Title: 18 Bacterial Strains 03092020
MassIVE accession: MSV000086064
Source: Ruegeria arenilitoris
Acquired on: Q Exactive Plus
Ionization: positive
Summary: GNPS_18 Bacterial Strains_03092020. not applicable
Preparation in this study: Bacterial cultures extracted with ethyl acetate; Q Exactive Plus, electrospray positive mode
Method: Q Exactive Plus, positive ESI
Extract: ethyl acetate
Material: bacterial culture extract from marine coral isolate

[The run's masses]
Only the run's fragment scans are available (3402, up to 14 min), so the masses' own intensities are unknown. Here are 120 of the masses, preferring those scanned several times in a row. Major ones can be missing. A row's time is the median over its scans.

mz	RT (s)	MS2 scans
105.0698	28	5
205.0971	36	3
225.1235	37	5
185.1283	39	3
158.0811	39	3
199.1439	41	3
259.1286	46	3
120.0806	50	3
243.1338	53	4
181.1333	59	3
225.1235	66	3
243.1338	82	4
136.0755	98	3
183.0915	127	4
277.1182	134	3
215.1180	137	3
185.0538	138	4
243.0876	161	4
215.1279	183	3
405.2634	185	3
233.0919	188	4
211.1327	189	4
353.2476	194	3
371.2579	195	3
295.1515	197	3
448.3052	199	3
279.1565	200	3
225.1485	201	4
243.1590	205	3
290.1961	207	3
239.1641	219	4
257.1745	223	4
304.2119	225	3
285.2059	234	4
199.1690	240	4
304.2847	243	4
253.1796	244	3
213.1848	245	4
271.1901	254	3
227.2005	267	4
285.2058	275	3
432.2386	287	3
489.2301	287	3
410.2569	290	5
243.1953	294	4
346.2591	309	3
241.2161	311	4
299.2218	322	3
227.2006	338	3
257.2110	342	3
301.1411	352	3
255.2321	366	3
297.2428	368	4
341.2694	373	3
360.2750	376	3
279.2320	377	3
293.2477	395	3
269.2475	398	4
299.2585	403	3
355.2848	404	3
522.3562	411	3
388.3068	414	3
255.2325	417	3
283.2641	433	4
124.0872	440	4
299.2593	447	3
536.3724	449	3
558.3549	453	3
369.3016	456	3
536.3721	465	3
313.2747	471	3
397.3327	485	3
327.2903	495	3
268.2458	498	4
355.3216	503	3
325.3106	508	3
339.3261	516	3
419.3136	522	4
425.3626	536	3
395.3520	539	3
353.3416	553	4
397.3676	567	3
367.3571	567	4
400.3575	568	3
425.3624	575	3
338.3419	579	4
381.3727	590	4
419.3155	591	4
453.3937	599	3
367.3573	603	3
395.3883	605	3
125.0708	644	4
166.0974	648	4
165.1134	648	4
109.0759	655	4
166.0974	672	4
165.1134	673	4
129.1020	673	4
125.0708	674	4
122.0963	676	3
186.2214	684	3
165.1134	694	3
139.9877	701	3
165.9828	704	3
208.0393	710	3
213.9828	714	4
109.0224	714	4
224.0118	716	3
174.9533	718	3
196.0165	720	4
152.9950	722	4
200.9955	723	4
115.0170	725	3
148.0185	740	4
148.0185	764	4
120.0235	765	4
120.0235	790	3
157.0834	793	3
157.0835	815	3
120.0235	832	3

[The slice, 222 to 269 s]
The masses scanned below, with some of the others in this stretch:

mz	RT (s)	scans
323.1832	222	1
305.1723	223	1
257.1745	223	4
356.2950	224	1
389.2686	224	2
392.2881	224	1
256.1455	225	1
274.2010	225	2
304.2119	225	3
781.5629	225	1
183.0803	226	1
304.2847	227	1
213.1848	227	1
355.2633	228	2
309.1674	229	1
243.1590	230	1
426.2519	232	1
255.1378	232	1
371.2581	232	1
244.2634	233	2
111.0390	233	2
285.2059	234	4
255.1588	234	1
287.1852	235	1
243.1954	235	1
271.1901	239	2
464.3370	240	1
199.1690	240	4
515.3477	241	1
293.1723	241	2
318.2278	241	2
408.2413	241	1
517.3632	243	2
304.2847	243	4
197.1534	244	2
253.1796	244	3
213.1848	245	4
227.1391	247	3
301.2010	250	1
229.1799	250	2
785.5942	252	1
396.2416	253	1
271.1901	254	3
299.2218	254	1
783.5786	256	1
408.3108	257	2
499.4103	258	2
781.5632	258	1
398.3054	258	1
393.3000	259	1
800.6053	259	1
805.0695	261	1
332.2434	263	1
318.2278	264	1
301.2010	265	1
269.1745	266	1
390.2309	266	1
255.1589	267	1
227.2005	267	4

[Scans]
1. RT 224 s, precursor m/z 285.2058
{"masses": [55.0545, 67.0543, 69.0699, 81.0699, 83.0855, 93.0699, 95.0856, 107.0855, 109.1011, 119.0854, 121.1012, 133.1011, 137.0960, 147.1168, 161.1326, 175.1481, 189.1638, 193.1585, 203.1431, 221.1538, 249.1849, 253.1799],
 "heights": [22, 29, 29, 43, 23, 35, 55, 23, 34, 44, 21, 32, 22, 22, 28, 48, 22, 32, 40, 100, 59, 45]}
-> Ion C16H29O4+, likely [M+H]+ of C16H28O4; structure open.
Annotated peaks:
  m/z 55.0545 C4H7+
  m/z 67.0543 C5H7+
  m/z 69.0699 C5H9+
  m/z 81.0699 C6H9+
  m/z 83.0855 C6H11+
  m/z 93.0699 C7H9+ loss of C9H20O4
  m/z 95.0856 C7H11+ loss of C9H18O4
  m/z 107.0855 C8H11+ loss of C8H18O4
  m/z 109.1011 C8H13+ loss of C8H16O4
  m/z 119.0854 C9H11+
  m/z 121.1012 C9H13+ loss of C7H16O4
  m/z 133.1011 C10H13+
  m/z 137.0960 C9H13O+ loss of C7H16O3
  m/z 147.1168 C11H15+
  m/z 175.1481 C13H19+
  m/z 189.1638 C14H21+
  m/z 193.1585 C13H21O+ loss of C3H8O3
  m/z 203.1431 C14H19O+
  m/z 221.1538 C14H21O2+
  m/z 249.1849 C16H25O2+ loss of 2 H2O
  m/z 253.1799 C15H25O3+ loss of CH4O
Candidates for C16H28O4 [M+H]+, with the chance of each:
  dimethyl tetradec-2-enedioate, COC(=O)C=CCCCCCCCCCCC(=O)OC 0.08
  none of these 0.92

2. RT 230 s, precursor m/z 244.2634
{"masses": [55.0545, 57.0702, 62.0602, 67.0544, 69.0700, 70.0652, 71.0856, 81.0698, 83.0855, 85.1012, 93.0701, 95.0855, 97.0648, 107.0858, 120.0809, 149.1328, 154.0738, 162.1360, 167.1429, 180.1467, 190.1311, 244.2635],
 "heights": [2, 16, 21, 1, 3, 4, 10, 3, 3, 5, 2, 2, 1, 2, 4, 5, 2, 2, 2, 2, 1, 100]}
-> Ion C15H34NO+, likely [M+H]+ of C15H33NO; structure open.
Annotated peaks:
  m/z 55.0545 C4H7+
  m/z 57.0702 C4H9+ loss of C11H25NO
  m/z 62.0602 C2H8NO+ loss of C13H26
  m/z 67.0544 C5H7+
  m/z 69.0700 C5H9+
  m/z 70.0652 C4H8N+
  m/z 71.0856 C5H11+ loss of C10H23NO
  m/z 81.0698 C6H9+
  m/z 83.0855 C6H11+
  m/z 85.1012 C6H13+ loss of C9H21NO
  m/z 95.0855 C7H11+
  m/z 244.2635 C15H34NO+ (precursor)

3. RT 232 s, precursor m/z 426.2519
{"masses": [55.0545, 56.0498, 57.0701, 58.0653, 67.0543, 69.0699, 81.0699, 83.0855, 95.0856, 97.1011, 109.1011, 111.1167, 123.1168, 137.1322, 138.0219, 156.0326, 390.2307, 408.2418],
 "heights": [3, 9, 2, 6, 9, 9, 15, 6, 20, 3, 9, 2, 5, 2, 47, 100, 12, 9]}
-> Ion C19H40NO7S+, likely [M+H]+ of C19H39NO7S; structure open.
Annotated peaks:
  m/z 56.0498 C3H6N+
  m/z 58.0653 C3H8N+
  m/z 67.0543 C5H7+
  m/z 69.0699 C5H9+
  m/z 81.0699 C6H9+
  m/z 83.0855 C6H11+
  m/z 95.0856 C7H11+
  m/z 109.1011 C8H13+
  m/z 123.1168 C9H15+
  m/z 138.0219 C3H8NO3S+
  m/z 156.0326 C3H10NO4S+
  m/z 390.2307 C19H36NO5S+ loss of 2 H2O
  m/z 408.2418 C19H38NO6S+ loss of H2O

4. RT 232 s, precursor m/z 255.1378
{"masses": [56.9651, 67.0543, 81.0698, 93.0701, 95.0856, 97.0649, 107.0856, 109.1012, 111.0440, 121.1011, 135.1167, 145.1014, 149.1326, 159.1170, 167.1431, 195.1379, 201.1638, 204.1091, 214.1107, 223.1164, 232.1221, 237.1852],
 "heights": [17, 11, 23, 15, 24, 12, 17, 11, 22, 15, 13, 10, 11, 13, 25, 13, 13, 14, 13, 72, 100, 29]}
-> Tentative composition C17H19O2+. The call may need more than this one scan. Much of the strong signal is not assigned to this ion.

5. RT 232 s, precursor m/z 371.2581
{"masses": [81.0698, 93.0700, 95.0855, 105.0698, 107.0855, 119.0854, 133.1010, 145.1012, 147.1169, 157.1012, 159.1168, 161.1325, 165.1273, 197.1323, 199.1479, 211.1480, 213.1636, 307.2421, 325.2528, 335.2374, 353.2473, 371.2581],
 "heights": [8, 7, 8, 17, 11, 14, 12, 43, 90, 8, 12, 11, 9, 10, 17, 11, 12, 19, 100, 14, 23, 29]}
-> The ion is C24H35O3+. Likely class: Steroids and steroid derivatives.
Annotated peaks:
  m/z 81.0698 C6H9+
  m/z 93.0700 C7H9+
  m/z 95.0855 C7H11+
  m/z 105.0698 C8H9+
  m/z 107.0855 C8H11+
  m/z 119.0854 C9H11+
  m/z 133.1010 C10H13+
  m/z 145.1012 C11H13+
  m/z 147.1169 C11H15+
  m/z 157.1012 C12H13+
  m/z 159.1168 C12H15+
  m/z 161.1325 C12H17+
  m/z 165.1273 C11H17O+
  m/z 197.1323 C15H17+ loss of C9H18O3
  m/z 199.1479 C15H19+ loss of C9H16O3
  m/z 211.1480 C16H19+ loss of C8H16O3
  m/z 213.1636 C16H21+ loss of C8H14O3
  m/z 307.2421 C23H31+ loss of CH2O2 + H2O
  m/z 325.2528 C23H33O+ loss of CH2O2
  m/z 335.2374 C24H31O+ loss of 2 H2O
  m/z 353.2473 C24H33O2+ loss of H2O
  m/z 371.2581 C24H35O3+ (precursor)

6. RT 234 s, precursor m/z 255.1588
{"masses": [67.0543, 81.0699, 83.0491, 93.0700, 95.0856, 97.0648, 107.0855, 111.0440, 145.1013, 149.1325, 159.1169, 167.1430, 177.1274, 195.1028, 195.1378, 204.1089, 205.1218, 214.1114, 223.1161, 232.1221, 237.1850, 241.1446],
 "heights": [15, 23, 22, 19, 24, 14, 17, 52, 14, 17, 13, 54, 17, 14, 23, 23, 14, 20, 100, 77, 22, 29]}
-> Tentative composition C14H23O4+. This scan alone may not settle the call.
Annotated peaks:
  m/z 67.0543 C5H7+ loss of C9H16O4
  m/z 81.0699 C6H9+ loss of C8H14O4
  m/z 83.0491 C5H7O+ loss of C9H16O3
  m/z 93.0700 C7H9+ loss of C7H14O4
  m/z 95.0856 C7H11+ loss of C7H12O4
  m/z 97.0648 C6H9O+ loss of C8H14O3
  m/z 107.0855 C8H11+ loss of C6H12O4
  m/z 111.0440 C6H7O2+ loss of C8H16O2
  m/z 145.1013 C11H13+
  m/z 149.1325 C11H17+ loss of C3H6O4
  m/z 159.1169 C12H15+
  m/z 167.1430 C11H19O+ loss of C3H4O3
  m/z 177.1274 C12H17O+ loss of C2H6O3
  m/z 195.1378 C12H19O2+ loss of C2H4O2
  m/z 205.1218 C13H17O2+
  m/z 241.1446 C13H21O4+ loss of CH2

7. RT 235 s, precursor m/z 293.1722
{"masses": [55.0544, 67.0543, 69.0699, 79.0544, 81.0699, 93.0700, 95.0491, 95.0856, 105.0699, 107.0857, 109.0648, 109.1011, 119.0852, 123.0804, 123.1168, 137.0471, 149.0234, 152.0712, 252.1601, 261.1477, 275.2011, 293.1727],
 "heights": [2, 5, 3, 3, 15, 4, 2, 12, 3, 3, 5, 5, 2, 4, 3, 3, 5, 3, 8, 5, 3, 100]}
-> Tentatively the lipid FA 14:2;O2 methyl ester (C15H26O4, [M+Na]+).
Annotated peaks:
  m/z 55.0544 C4H7+
  m/z 67.0543 C5H7+
  m/z 69.0699 C5H9+
  m/z 79.0544 C6H7+
  m/z 81.0699 C6H9+
  m/z 93.0700 C7H9+
  m/z 95.0491 C6H7O+ loss of C9H19NaO3
  m/z 95.0856 C7H11+ loss of C8H15NaO4
  m/z 105.0699 C8H9+
  m/z 107.0857 C8H11+ loss of C7H15NaO4
  m/z 109.0648 C7H9O+ loss of C8H17NaO3
  m/z 109.1011 C8H13+ loss of C7H13NaO4
  m/z 119.0852 C9H11+
  m/z 123.0804 C8H11O+ loss of C7H15NaO3
  m/z 123.1168 C9H15+ loss of C6H11NaO4
  m/z 293.1727 C15H26NaO4+ (precursor)

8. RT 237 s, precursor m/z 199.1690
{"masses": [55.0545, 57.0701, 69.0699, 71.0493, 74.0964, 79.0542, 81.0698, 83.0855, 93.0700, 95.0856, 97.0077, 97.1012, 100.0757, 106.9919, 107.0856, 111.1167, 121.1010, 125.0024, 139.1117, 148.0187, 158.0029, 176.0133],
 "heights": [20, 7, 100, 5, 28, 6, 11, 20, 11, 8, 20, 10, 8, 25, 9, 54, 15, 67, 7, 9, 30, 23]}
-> The ion is C12H23O2+. This scan alone may not settle the call.
Annotated peaks:
  m/z 55.0545 C4H7+ loss of C8H16O2
  m/z 57.0701 C4H9+ loss of C8H14O2
  m/z 69.0699 C5H9+ loss of C7H14O2
  m/z 71.0493 C4H7O+ loss of C8H16O
  m/z 79.0542 C6H7+
  m/z 81.0698 C6H9+ loss of C6H14O2
  m/z 83.0855 C6H11+ loss of C6H12O2
  m/z 93.0700 C7H9+
  m/z 95.0856 C7H11+ loss of C5H12O2
  m/z 97.1012 C7H13+ loss of C5H10O2
  m/z 107.0856 C8H11+
  m/z 111.1167 C8H15+ loss of C4H8O2
  m/z 121.1010 C9H13+
  m/z 139.1117 C9H15O+ loss of C3H8O

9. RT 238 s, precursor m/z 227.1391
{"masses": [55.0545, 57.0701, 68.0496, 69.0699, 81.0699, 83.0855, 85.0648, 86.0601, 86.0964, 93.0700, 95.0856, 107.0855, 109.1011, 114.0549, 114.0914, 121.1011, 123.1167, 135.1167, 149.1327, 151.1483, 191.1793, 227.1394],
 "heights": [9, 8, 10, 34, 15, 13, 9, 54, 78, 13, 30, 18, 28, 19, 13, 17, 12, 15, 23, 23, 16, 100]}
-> [M+H]+ of C11H18N2O3; a weak lead is cyclo(L-Leu-L-4-Hyp), CC(C)CC1NC(=O)C2CC(O)CN2C1=O or something close to it. Likely class: Carboxylic acids and derivatives.
Annotated peaks:
  m/z 55.0545 C4H7+ loss of C7H12N2O3
  m/z 57.0701 C4H9+ loss of C7H10N2O3
  m/z 68.0496 C4H6N+ loss of C7H13NO3
  m/z 69.0699 C5H9+ loss of C6H10N2O3
  m/z 81.0699 C6H9+ loss of C5H10N2O3
  m/z 83.0855 C6H11+ loss of C5H8N2O3
  m/z 85.0648 C5H9O+ loss of C6H10N2O2
  m/z 86.0601 C4H8NO+ loss of C7H11NO2
  m/z 86.0964 C5H12N+ loss of C6H7NO3
  m/z 93.0700 C7H9+ loss of C4H10N2O3
  m/z 95.0856 C7H11+ loss of C4H8N2O3
  m/z 107.0855 C8H11+ loss of C3H8N2O3
  m/z 109.1011 C8H13+ loss of C3H6N2O3
  m/z 114.0549 C5H8NO2+ loss of C6H11NO
  m/z 114.0914 C6H12NO+ loss of C5H7NO2
  m/z 121.1011 C9H13+ loss of C2H6N2O3
  m/z 123.1167 C9H15+ loss of C2H4N2O3
  m/z 135.1167 C10H15+ loss of CH4N2O3
  m/z 227.1394 C11H19N2O3+ (precursor)
Candidates for C11H18N2O3 [M+H]+, with the chance of each:
  cyclo(L-Leu-L-4-Hyp), CC(C)CC1NC(=O)C2CC(O)CN2C1=O 0.10
  CC(C)CC1NC(=O)C2C(O)CCN2C1=O 0.06
  CCC(C)C1NC(=O)C2CC(O)CN2C1=O 0.05
  CCC(C)C1NC(=O)C2C(O)CCN2C1=O 0.05
  none of these 0.74

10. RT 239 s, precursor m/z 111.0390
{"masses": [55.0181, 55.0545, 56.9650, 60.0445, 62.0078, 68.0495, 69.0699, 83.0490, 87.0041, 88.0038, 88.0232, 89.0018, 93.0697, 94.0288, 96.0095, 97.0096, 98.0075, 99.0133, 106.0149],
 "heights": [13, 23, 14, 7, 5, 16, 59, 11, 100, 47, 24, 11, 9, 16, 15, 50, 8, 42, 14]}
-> By mass alone: 60.0445 C2H6NO+. No formula scored well. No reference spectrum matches.

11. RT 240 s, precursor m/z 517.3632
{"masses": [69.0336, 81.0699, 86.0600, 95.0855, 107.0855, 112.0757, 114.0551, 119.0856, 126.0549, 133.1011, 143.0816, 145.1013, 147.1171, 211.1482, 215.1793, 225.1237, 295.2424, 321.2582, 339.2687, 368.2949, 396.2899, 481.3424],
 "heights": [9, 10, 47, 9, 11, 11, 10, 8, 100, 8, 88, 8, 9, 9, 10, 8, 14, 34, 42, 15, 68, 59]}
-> Tentative composition C30H49N2O5+.
Annotated peaks:
  m/z 69.0336 C4H5O+
  m/z 81.0699 C6H9+
  m/z 86.0600 C4H8NO+
  m/z 95.0855 C7H11+
  m/z 107.0855 C8H11+
  m/z 112.0757 C6H10NO+
  m/z 114.0551 C5H8NO2+
  m/z 119.0856 C9H11+
  m/z 126.0549 C6H8NO2+
  m/z 133.1011 C10H13+
  m/z 143.0816 C6H11N2O2+
  m/z 145.1013 C11H13+
  m/z 147.1171 C11H15+
  m/z 211.1482 C16H19+
  m/z 215.1793 C16H23+
  m/z 225.1237 C11H17N2O3+
  m/z 295.2424 C22H31+
  m/z 321.2582 C24H33+ loss of C6H16N2O5
  m/z 339.2687 C24H35O+ loss of C6H14N2O4
  m/z 368.2949 C25H38NO+ loss of C5H11NO4
  m/z 396.2899 C26H38NO2+ loss of C4H11NO3
  m/z 481.3424 C30H45N2O3+ loss of 2 H2O

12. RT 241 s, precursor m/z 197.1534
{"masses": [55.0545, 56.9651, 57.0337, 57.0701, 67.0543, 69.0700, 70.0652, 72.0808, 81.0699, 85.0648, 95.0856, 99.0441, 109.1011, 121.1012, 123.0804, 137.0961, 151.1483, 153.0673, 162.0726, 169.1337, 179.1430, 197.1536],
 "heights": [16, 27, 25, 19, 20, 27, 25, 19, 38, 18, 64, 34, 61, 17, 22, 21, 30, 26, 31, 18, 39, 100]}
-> Losses from the precursor: H2O to 179.1430, CH2O2 to 151.1483. By mass alone: 169.1337 C9H17N2O+, 151.1483 C11H19+, 137.0961 C9H13O+, 123.0804 C8H11O+, 121.1012 C9H13+, 109.1011 C8H13+, 99.0441 C5H7O2+, 95.0856 C7H11+, 85.0648 C5H9O+, 81.0699 C6H9+, 69.0700 C5H9+, 67.0543 C5H7+, 57.0701 C4H9+, 57.0337 C3H5O+, 55.0545 C4H7+. No formula scored well. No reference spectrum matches.

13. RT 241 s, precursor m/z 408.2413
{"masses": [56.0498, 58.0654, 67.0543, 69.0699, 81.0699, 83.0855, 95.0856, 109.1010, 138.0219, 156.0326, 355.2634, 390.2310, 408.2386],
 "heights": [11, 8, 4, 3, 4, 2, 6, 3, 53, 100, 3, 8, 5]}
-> Ranked ion formulas (unconfirmed): C19H38NO6S+ 0.52; C22H35ClN3O2+ 0.25; C21H35N3O3P+ 0.21. The first would be C19H37NO6S as [M+H]+. Assuming C19H38NO6S+: peaks explained: 390.2310 C19H36NO5S+, 156.0326 C3H10NO4S+, 138.0219 C3H8NO3S+, 95.0856 C7H11+, 81.0699 C6H9+, 58.0654 C3H8N+, 56.0498 C3H6N+. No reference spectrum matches.

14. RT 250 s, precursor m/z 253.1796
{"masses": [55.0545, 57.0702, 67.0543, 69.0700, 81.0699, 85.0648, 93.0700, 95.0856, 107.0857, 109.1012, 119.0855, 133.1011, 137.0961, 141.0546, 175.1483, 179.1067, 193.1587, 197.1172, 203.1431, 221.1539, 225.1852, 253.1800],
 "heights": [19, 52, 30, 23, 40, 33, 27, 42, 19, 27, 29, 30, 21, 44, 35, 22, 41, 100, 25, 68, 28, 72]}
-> The ion is C15H25O3+.
Annotated peaks:
  m/z 55.0545 C4H7+ loss of C11H18O3
  m/z 57.0702 C4H9+ loss of C11H16O3
  m/z 67.0543 C5H7+ loss of C10H18O3
  m/z 69.0700 C5H9+ loss of C10H16O3
  m/z 81.0699 C6H9+ loss of C9H16O3
  m/z 85.0648 C5H9O+ loss of C10H16O2
  m/z 93.0700 C7H9+ loss of C8H16O3
  m/z 95.0856 C7H11+ loss of C8H14O3
  m/z 107.0857 C8H11+ loss of C7H14O3
  m/z 109.1012 C8H13+ loss of C7H12O3
  m/z 119.0855 C9H11+ loss of C6H14O3
  m/z 133.1011 C10H13+ loss of C5H12O3
  m/z 137.0961 C9H13O+ loss of C6H12O2
  m/z 141.0546 C7H9O3+ loss of C8H16
  m/z 175.1483 C13H19+ loss of C2H6O3
  m/z 179.1067 C11H15O2+ loss of C4H10O
  m/z 193.1587 C13H21O+ loss of C2H4O2
  m/z 197.1172 C11H17O3+ loss of C4H8
  m/z 203.1431 C14H19O+
  m/z 221.1539 C14H21O2+ loss of CH4O
  m/z 225.1852 C14H25O2+ loss of CO
  m/z 253.1800 C15H25O3+ (precursor)

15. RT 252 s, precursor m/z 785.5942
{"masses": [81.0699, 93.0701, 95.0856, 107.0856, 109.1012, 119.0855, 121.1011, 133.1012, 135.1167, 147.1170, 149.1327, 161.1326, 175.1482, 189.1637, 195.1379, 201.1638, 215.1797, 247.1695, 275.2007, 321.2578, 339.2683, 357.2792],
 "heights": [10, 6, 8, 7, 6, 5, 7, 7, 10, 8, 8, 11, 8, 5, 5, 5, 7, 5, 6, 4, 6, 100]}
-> The ion is C48H81O8+. Likely class: Steroids and steroid derivatives.
Annotated peaks:
  m/z 81.0699 C6H9+
  m/z 93.0701 C7H9+
  m/z 95.0856 C7H11+
  m/z 107.0856 C8H11+
  m/z 109.1012 C8H13+
  m/z 119.0855 C9H11+
  m/z 121.1011 C9H13+
  m/z 133.1012 C10H13+
  m/z 135.1167 C10H15+
  m/z 147.1170 C11H15+
  m/z 149.1327 C11H17+
  m/z 161.1326 C12H17+
  m/z 175.1482 C13H19+
  m/z 189.1637 C14H21+
  m/z 195.1379 C12H19O2+
  m/z 201.1638 C15H21+
  m/z 215.1797 C16H23+
  m/z 247.1695 C16H23O2+
  m/z 275.2007 C18H27O2+
  m/z 321.2578 C24H33+
  m/z 339.2683 C24H35O+
  m/z 357.2792 C24H37O2+

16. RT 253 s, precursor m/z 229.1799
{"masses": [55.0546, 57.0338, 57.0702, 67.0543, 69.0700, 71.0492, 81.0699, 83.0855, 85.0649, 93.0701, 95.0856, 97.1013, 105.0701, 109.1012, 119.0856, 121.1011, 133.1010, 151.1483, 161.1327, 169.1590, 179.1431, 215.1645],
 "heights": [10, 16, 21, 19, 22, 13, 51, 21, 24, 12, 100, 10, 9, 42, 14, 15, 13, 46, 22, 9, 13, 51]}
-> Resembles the [M+H-H2O]+ spectrum of FA 18:1;O2 (m/z 297.2424); the precursor differs by -C5H8. Ion formula C13H25O3+. The formula is firmer than the structure.
Annotated peaks:
  m/z 55.0546 C4H7+ loss of C9H18O3
  m/z 57.0338 C3H5O+ loss of C10H20O2
  m/z 57.0702 C4H9+ loss of C9H16O3
  m/z 67.0543 C5H7+ loss of C8H18O3
  m/z 69.0700 C5H9+ loss of C8H16O3
  m/z 71.0492 C4H7O+ loss of C9H18O2
  m/z 81.0699 C6H9+ loss of C7H16O3
  m/z 83.0855 C6H11+ loss of C7H14O3
  m/z 85.0649 C5H9O+ loss of C8H16O2
  m/z 93.0701 C7H9+
  m/z 95.0856 C7H11+ loss of C6H14O3
  m/z 97.1013 C7H13+ loss of C6H12O3
  m/z 105.0701 C8H9+
  m/z 109.1012 C8H13+ loss of C5H12O3
  m/z 119.0856 C9H11+
  m/z 121.1011 C9H13+
  m/z 133.1010 C10H13+
  m/z 151.1483 C11H19+ loss of C2H6O3
  m/z 161.1327 C12H17+

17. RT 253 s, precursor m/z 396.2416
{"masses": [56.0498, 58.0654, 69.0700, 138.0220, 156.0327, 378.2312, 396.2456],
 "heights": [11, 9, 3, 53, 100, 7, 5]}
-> Ion C18H38NO6S+, likely [M+H]+ of C18H37NO6S; structure open.
Annotated peaks:
  m/z 56.0498 C3H6N+
  m/z 58.0654 C3H8N+
  m/z 138.0220 C3H8NO3S+
  m/z 156.0327 C3H10NO4S+
  m/z 378.2312 C18H36NO5S+ loss of H2O
  m/z 396.2456 C18H38NO6S+ (precursor)

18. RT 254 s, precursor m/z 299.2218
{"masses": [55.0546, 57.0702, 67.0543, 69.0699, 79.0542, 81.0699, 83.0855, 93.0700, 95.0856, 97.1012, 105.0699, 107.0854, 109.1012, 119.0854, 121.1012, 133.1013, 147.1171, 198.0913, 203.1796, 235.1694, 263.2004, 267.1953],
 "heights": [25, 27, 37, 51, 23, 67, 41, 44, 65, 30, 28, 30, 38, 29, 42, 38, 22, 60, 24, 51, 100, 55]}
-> The ion is C17H31O4+.
Annotated peaks:
  m/z 55.0546 C4H7+
  m/z 57.0702 C4H9+
  m/z 67.0543 C5H7+
  m/z 69.0699 C5H9+
  m/z 79.0542 C6H7+
  m/z 81.0699 C6H9+
  m/z 83.0855 C6H11+
  m/z 93.0700 C7H9+
  m/z 95.0856 C7H11+
  m/z 97.1012 C7H13+
  m/z 105.0699 C8H9+
  m/z 107.0854 C8H11+ loss of C9H20O4
  m/z 109.1012 C8H13+ loss of C9H18O4
  m/z 119.0854 C9H11+
  m/z 121.1012 C9H13+ loss of C8H18O4
  m/z 133.1013 C10H13+
  m/z 147.1171 C11H15+
  m/z 203.1796 C15H23+
  m/z 235.1694 C15H23O2+
  m/z 263.2004 C17H27O2+ loss of 2 H2O
  m/z 267.1953 C16H27O3+ loss of CH4O

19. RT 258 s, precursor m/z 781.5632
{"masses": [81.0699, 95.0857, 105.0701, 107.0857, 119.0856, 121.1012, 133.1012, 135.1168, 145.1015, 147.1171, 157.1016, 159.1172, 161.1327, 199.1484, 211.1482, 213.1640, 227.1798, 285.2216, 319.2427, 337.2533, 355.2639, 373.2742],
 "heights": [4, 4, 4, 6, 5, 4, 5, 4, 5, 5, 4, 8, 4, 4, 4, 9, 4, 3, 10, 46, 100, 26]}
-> The ion is C48H77O8+. Likely class: Steroids and steroid derivatives.
Annotated peaks:
  m/z 81.0699 C6H9+
  m/z 95.0857 C7H11+
  m/z 107.0857 C8H11+
  m/z 119.0856 C9H11+
  m/z 121.1012 C9H13+
  m/z 133.1012 C10H13+
  m/z 145.1015 C11H13+
  m/z 147.1171 C11H15+
  m/z 159.1172 C12H15+
  m/z 213.1640 C16H21+
  m/z 227.1798 C17H23+
  m/z 319.2427 C24H31+
  m/z 337.2533 C24H33O+
  m/z 355.2639 C24H35O2+
  m/z 373.2742 C24H37O3+

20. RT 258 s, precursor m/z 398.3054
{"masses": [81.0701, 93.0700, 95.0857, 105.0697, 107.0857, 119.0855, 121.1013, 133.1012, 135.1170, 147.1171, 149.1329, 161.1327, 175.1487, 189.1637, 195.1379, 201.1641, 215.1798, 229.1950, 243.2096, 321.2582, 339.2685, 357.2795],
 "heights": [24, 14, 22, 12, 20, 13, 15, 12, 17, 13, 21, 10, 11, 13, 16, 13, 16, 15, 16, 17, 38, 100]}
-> Tentative composition C26H40NO2+.
Annotated peaks:
  m/z 81.0701 C6H9+
  m/z 93.0700 C7H9+
  m/z 95.0857 C7H11+
  m/z 105.0697 C8H9+
  m/z 107.0857 C8H11+
  m/z 119.0855 C9H11+
  m/z 121.1013 C9H13+
  m/z 133.1012 C10H13+
  m/z 135.1170 C10H15+
  m/z 147.1171 C11H15+
  m/z 149.1329 C11H17+
  m/z 161.1327 C12H17+
  m/z 175.1487 C13H19+
  m/z 189.1637 C14H21+
  m/z 195.1379 C12H19O2+
  m/z 201.1641 C15H21+ loss of C11H19NO2
  m/z 215.1798 C16H23+ loss of C10H17NO2
  m/z 229.1950 C17H25+ loss of C9H15NO2
  m/z 243.2096 C18H27+ loss of C8H13NO2
  m/z 321.2582 C24H33+ loss of C2H7NO2
  m/z 339.2685 C24H35O+ loss of C2H5NO
  m/z 357.2795 C24H37O2+ loss of C2H3N

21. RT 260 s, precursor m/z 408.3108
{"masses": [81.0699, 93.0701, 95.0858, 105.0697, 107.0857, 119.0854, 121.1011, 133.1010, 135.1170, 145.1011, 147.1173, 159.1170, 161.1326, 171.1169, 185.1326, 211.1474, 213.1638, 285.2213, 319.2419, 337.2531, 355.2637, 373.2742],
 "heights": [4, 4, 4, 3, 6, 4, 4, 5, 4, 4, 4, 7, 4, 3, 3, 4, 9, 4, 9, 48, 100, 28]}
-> [M+NH4]+ of C24H38O4; a weak lead is 7alpha-hydroxy-3-oxo-5beta-cholan-24-oate, CC(CCC(=O)O)C1CCC2C3C(O)CC4CC(=O)CCC4(C)C3CCC12C or something close to it. Likely class: Steroids and steroid derivatives.
Annotated peaks:
  m/z 95.0858 C7H11+
  m/z 107.0857 C8H11+
  m/z 121.1011 C9H13+
  m/z 133.1010 C10H13+
  m/z 147.1173 C11H15+
  m/z 159.1170 C12H15+
  m/z 161.1326 C12H17+
  m/z 213.1638 C16H21+
  m/z 319.2419 C24H31+
  m/z 337.2531 C24H33O+
  m/z 355.2637 C24H35O2+ loss of 2 H2O + NH3
  m/z 373.2742 C24H37O3+ loss of H2O + NH3

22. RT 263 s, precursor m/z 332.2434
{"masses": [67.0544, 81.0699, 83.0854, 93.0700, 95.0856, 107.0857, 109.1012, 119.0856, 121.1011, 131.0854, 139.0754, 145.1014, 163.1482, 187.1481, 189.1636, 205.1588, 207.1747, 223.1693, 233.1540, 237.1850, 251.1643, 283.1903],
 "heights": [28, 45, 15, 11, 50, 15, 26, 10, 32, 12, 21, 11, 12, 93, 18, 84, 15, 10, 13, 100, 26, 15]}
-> Ion C17H34NO5+, likely [M+NH4]+ of C17H30O5; structure open.
Annotated peaks:
  m/z 67.0544 C5H7+
  m/z 81.0699 C6H9+
  m/z 83.0854 C6H11+
  m/z 93.0700 C7H9+
  m/z 95.0856 C7H11+
  m/z 107.0857 C8H11+
  m/z 109.1012 C8H13+
  m/z 119.0856 C9H11+
  m/z 121.1011 C9H13+
  m/z 131.0854 C10H11+
  m/z 139.0754 C8H11O2+
  m/z 145.1014 C11H13+
  m/z 163.1482 C12H19+
  m/z 187.1481 C14H19+
  m/z 189.1636 C14H21+
  m/z 205.1588 C14H21O+
  m/z 207.1747 C14H23O+
  m/z 223.1693 C14H23O2+
  m/z 233.1540 C15H21O2+
  m/z 237.1850 C15H25O2+
  m/z 251.1643 C15H23O3+
  m/z 283.1903 C16H27O4+

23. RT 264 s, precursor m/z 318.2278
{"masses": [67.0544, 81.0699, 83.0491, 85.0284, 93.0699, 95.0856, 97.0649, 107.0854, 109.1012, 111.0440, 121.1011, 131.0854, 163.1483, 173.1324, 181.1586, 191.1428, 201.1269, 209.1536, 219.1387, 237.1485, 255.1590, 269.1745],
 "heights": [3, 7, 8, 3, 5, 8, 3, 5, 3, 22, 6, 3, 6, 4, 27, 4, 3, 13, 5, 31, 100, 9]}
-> Ion C16H32NO5+, likely [M+NH4]+ of C16H28O5; structure open.
Annotated peaks:
  m/z 81.0699 C6H9+
  m/z 83.0491 C5H7O+
  m/z 93.0699 C7H9+
  m/z 95.0856 C7H11+
  m/z 107.0854 C8H11+
  m/z 111.0440 C6H7O2+
  m/z 121.1011 C9H13+
  m/z 163.1483 C12H19+
  m/z 173.1324 C13H17+
  m/z 181.1586 C12H21O+ loss of C4H11NO4
  m/z 191.1428 C13H19O+
  m/z 209.1536 C13H21O2+
  m/z 219.1387 C14H19O2+
  m/z 237.1485 C14H21O3+
  m/z 255.1590 C14H23O4+
  m/z 269.1745 C15H25O4+

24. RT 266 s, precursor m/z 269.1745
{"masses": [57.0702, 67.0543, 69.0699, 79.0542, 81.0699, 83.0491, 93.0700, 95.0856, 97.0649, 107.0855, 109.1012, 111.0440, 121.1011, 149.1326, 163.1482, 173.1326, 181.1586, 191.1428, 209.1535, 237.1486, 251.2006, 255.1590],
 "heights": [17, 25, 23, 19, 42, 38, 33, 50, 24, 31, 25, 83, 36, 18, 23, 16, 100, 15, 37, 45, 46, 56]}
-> The ion is C15H25O4+.
Annotated peaks:
  m/z 57.0702 C4H9+
  m/z 67.0543 C5H7+
  m/z 69.0699 C5H9+
  m/z 79.0542 C6H7+ loss of C9H18O4
  m/z 81.0699 C6H9+ loss of C9H16O4
  m/z 83.0491 C5H7O+ loss of C10H18O3
  m/z 93.0700 C7H9+ loss of C8H16O4
  m/z 95.0856 C7H11+ loss of C8H14O4
  m/z 97.0649 C6H9O+ loss of C9H16O3
  m/z 107.0855 C8H11+ loss of C7H14O4
  m/z 109.1012 C8H13+ loss of C7H12O4
  m/z 111.0440 C6H7O2+ loss of C9H18O2
  m/z 121.1011 C9H13+ loss of C6H12O4
  m/z 149.1326 C11H17+ loss of C4H8O4
  m/z 163.1482 C12H19+ loss of C3H6O4
  m/z 173.1326 C13H17+
  m/z 181.1586 C12H21O+ loss of C3H4O3
  m/z 191.1428 C13H19O+ loss of C2H6O3
  m/z 209.1535 C13H21O2+ loss of C2H4O2
  m/z 237.1486 C14H21O3+ loss of CH4O
  m/z 255.1590 C14H23O4+ loss of CH2

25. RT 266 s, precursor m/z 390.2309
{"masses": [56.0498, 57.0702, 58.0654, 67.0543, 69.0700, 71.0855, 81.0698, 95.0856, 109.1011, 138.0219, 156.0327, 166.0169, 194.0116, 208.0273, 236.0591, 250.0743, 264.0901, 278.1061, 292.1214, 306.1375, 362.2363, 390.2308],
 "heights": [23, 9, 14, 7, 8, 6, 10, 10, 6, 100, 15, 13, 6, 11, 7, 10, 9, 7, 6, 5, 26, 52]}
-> Tentative composition C19H36NO5S+.
Annotated peaks:
  m/z 56.0498 C3H6N+
  m/z 57.0702 C4H9+
  m/z 58.0654 C3H8N+
  m/z 67.0543 C5H7+
  m/z 69.0700 C5H9+
  m/z 71.0855 C5H11+
  m/z 81.0698 C6H9+
  m/z 95.0856 C7H11+
  m/z 109.1011 C8H13+
  m/z 138.0219 C3H8NO3S+
  m/z 156.0327 C3H10NO4S+
  m/z 166.0169 C4H8NO4S+
  m/z 194.0116 C5H8NO5S+ loss of C14H28
  m/z 208.0273 C6H10NO5S+ loss of C13H26
  m/z 236.0591 C8H14NO5S+ loss of C11H22
  m/z 250.0743 C9H16NO5S+ loss of C10H20
  m/z 264.0901 C10H18NO5S+ loss of C9H18
  m/z 278.1061 C11H20NO5S+ loss of C8H16
  m/z 292.1214 C12H22NO5S+ loss of C7H14
  m/z 306.1375 C13H24NO5S+ loss of C6H12
  m/z 362.2363 C18H36NO4S+ loss of CO
  m/z 390.2308 C19H36NO5S+ (precursor)

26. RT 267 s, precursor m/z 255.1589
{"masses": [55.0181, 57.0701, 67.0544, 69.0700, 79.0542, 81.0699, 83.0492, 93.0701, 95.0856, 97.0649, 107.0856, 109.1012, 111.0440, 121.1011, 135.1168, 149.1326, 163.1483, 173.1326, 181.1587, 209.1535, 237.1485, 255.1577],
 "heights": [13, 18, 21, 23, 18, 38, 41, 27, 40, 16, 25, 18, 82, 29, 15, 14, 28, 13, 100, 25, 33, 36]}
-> The ion is C14H23O4+.
Annotated peaks:
  m/z 55.0181 C3H3O+
  m/z 57.0701 C4H9+ loss of C10H14O4
  m/z 67.0544 C5H7+ loss of C9H16O4
  m/z 69.0700 C5H9+ loss of C9H14O4
  m/z 79.0542 C6H7+ loss of C8H16O4
  m/z 81.0699 C6H9+ loss of C8H14O4
  m/z 83.0492 C5H7O+ loss of C9H16O3
  m/z 93.0701 C7H9+ loss of C7H14O4
  m/z 95.0856 C7H11+ loss of C7H12O4
  m/z 97.0649 C6H9O+ loss of C8H14O3
  m/z 107.0856 C8H11+ loss of C6H12O4
  m/z 109.1012 C8H13+ loss of C6H10O4
  m/z 111.0440 C6H7O2+ loss of C8H16O2
  m/z 121.1011 C9H13+ loss of C5H10O4
  m/z 135.1168 C10H15+ loss of C4H8O4
  m/z 149.1326 C11H17+ loss of C3H6O4
  m/z 163.1483 C12H19+ loss of C2H4O4
  m/z 173.1326 C13H17+
  m/z 181.1587 C12H21O+ loss of C2H2O3
  m/z 209.1535 C13H21O2+ loss of CH2O2
  m/z 237.1485 C14H21O3+ loss of H2O
  m/z 255.1577 C14H23O4+ (precursor)

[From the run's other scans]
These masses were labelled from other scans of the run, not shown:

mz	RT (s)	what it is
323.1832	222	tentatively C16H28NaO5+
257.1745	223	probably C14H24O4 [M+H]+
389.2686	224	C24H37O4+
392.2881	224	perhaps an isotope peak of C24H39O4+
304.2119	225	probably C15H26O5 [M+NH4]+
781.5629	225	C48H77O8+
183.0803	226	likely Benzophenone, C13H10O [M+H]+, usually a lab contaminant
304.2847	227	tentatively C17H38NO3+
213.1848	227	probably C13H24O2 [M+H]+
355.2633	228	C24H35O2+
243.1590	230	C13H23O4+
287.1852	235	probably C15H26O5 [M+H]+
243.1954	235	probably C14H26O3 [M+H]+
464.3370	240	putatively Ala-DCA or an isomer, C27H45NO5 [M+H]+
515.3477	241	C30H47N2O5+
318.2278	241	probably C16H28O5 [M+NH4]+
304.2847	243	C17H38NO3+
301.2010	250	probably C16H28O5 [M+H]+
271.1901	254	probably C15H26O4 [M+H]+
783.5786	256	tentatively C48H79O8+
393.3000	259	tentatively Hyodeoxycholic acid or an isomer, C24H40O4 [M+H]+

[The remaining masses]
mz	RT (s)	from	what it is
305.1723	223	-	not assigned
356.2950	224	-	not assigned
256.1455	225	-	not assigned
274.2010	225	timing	probably [M+NH4]+ of the molecule that gives 257.1745 (C14H24O4)
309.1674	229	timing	probably [M+Na]+ of the molecule that gives 304.2119 (C15H26O5)
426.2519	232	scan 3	probably C19H39NO7S [M+H]+
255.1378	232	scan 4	tentatively C17H19O2+ (the spectrum may be mixed)
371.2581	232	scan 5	C24H35O3+
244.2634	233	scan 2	probably C15H33NO [M+H]+
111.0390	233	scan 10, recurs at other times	not assigned (perhaps background, or a peak's tail)
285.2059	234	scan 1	probably C16H28O4 [M+H]+
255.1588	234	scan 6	tentatively C14H23O4+
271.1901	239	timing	probably [M+H]+ of the molecule that gives 293.1723 (tentatively FA 14:2;O2 methyl ester)
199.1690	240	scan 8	probably C12H23O2+
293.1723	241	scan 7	tentatively FA 14:2;O2 methyl ester, C15H26O4 [M+Na]+
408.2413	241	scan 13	not assigned
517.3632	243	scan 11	tentatively C30H49N2O5+
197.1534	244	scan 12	not assigned
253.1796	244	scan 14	C15H25O3+
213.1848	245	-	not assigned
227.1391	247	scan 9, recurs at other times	tentatively cyclo(L-Leu-L-4-Hyp) or an isomer, C11H18N2O3 [M+H]+ (perhaps background, or a peak's tail)
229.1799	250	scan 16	C13H25O3+
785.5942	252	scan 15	C48H81O8+
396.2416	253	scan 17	probably C18H37NO6S [M+H]+
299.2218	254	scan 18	C17H31O4+
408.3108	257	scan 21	tentatively 7alpha-hydroxy-3-oxo-5beta-cholan-24-oate or an isomer, C24H38O4 [M+NH4]+
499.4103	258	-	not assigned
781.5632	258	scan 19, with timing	probably [2M+H]+ of the molecule that gives 408.3108 (tentatively 7alpha-hydroxy-3-oxo-5beta-cholan-24-oate or an isomer)
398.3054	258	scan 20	tentatively C26H40NO2+
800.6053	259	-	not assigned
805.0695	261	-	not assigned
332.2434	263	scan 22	probably C17H30O5 [M+NH4]+
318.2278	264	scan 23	probably C16H28O5 [M+NH4]+
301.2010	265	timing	probably [M+H]+ of the molecule that gives 318.2278 (C16H28O5)
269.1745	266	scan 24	C15H25O4+
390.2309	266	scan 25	tentatively C19H36NO5S+
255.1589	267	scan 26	C14H23O4+
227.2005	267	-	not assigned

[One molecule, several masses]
- At 223 s, 2 masses probably come from one molecule, C14H24O4: 257.1745 [M+H]+ and 274.2010 [M+NH4]+.
- At 225 s, 2 masses probably come from one molecule, C15H26O5: 304.2119 [M+NH4]+ and 309.1674 [M+Na]+.
- At 241 s, 2 masses probably come from one molecule, tentatively FA 14:2;O2 methyl ester (C15H26O4): 293.1723 [M+Na]+ and 271.1901 [M+H]+.
- At 257 s, 2 masses probably come from one molecule, tentatively 7alpha-hydroxy-3-oxo-5beta-cholan-24-oate or an isomer (C24H38O4): 408.3108 [M+NH4]+ and 781.5632 [2M+H]+.
- At 264 s, 2 masses probably come from one molecule, C16H28O5: 318.2278 [M+NH4]+ and 301.2010 [M+H]+.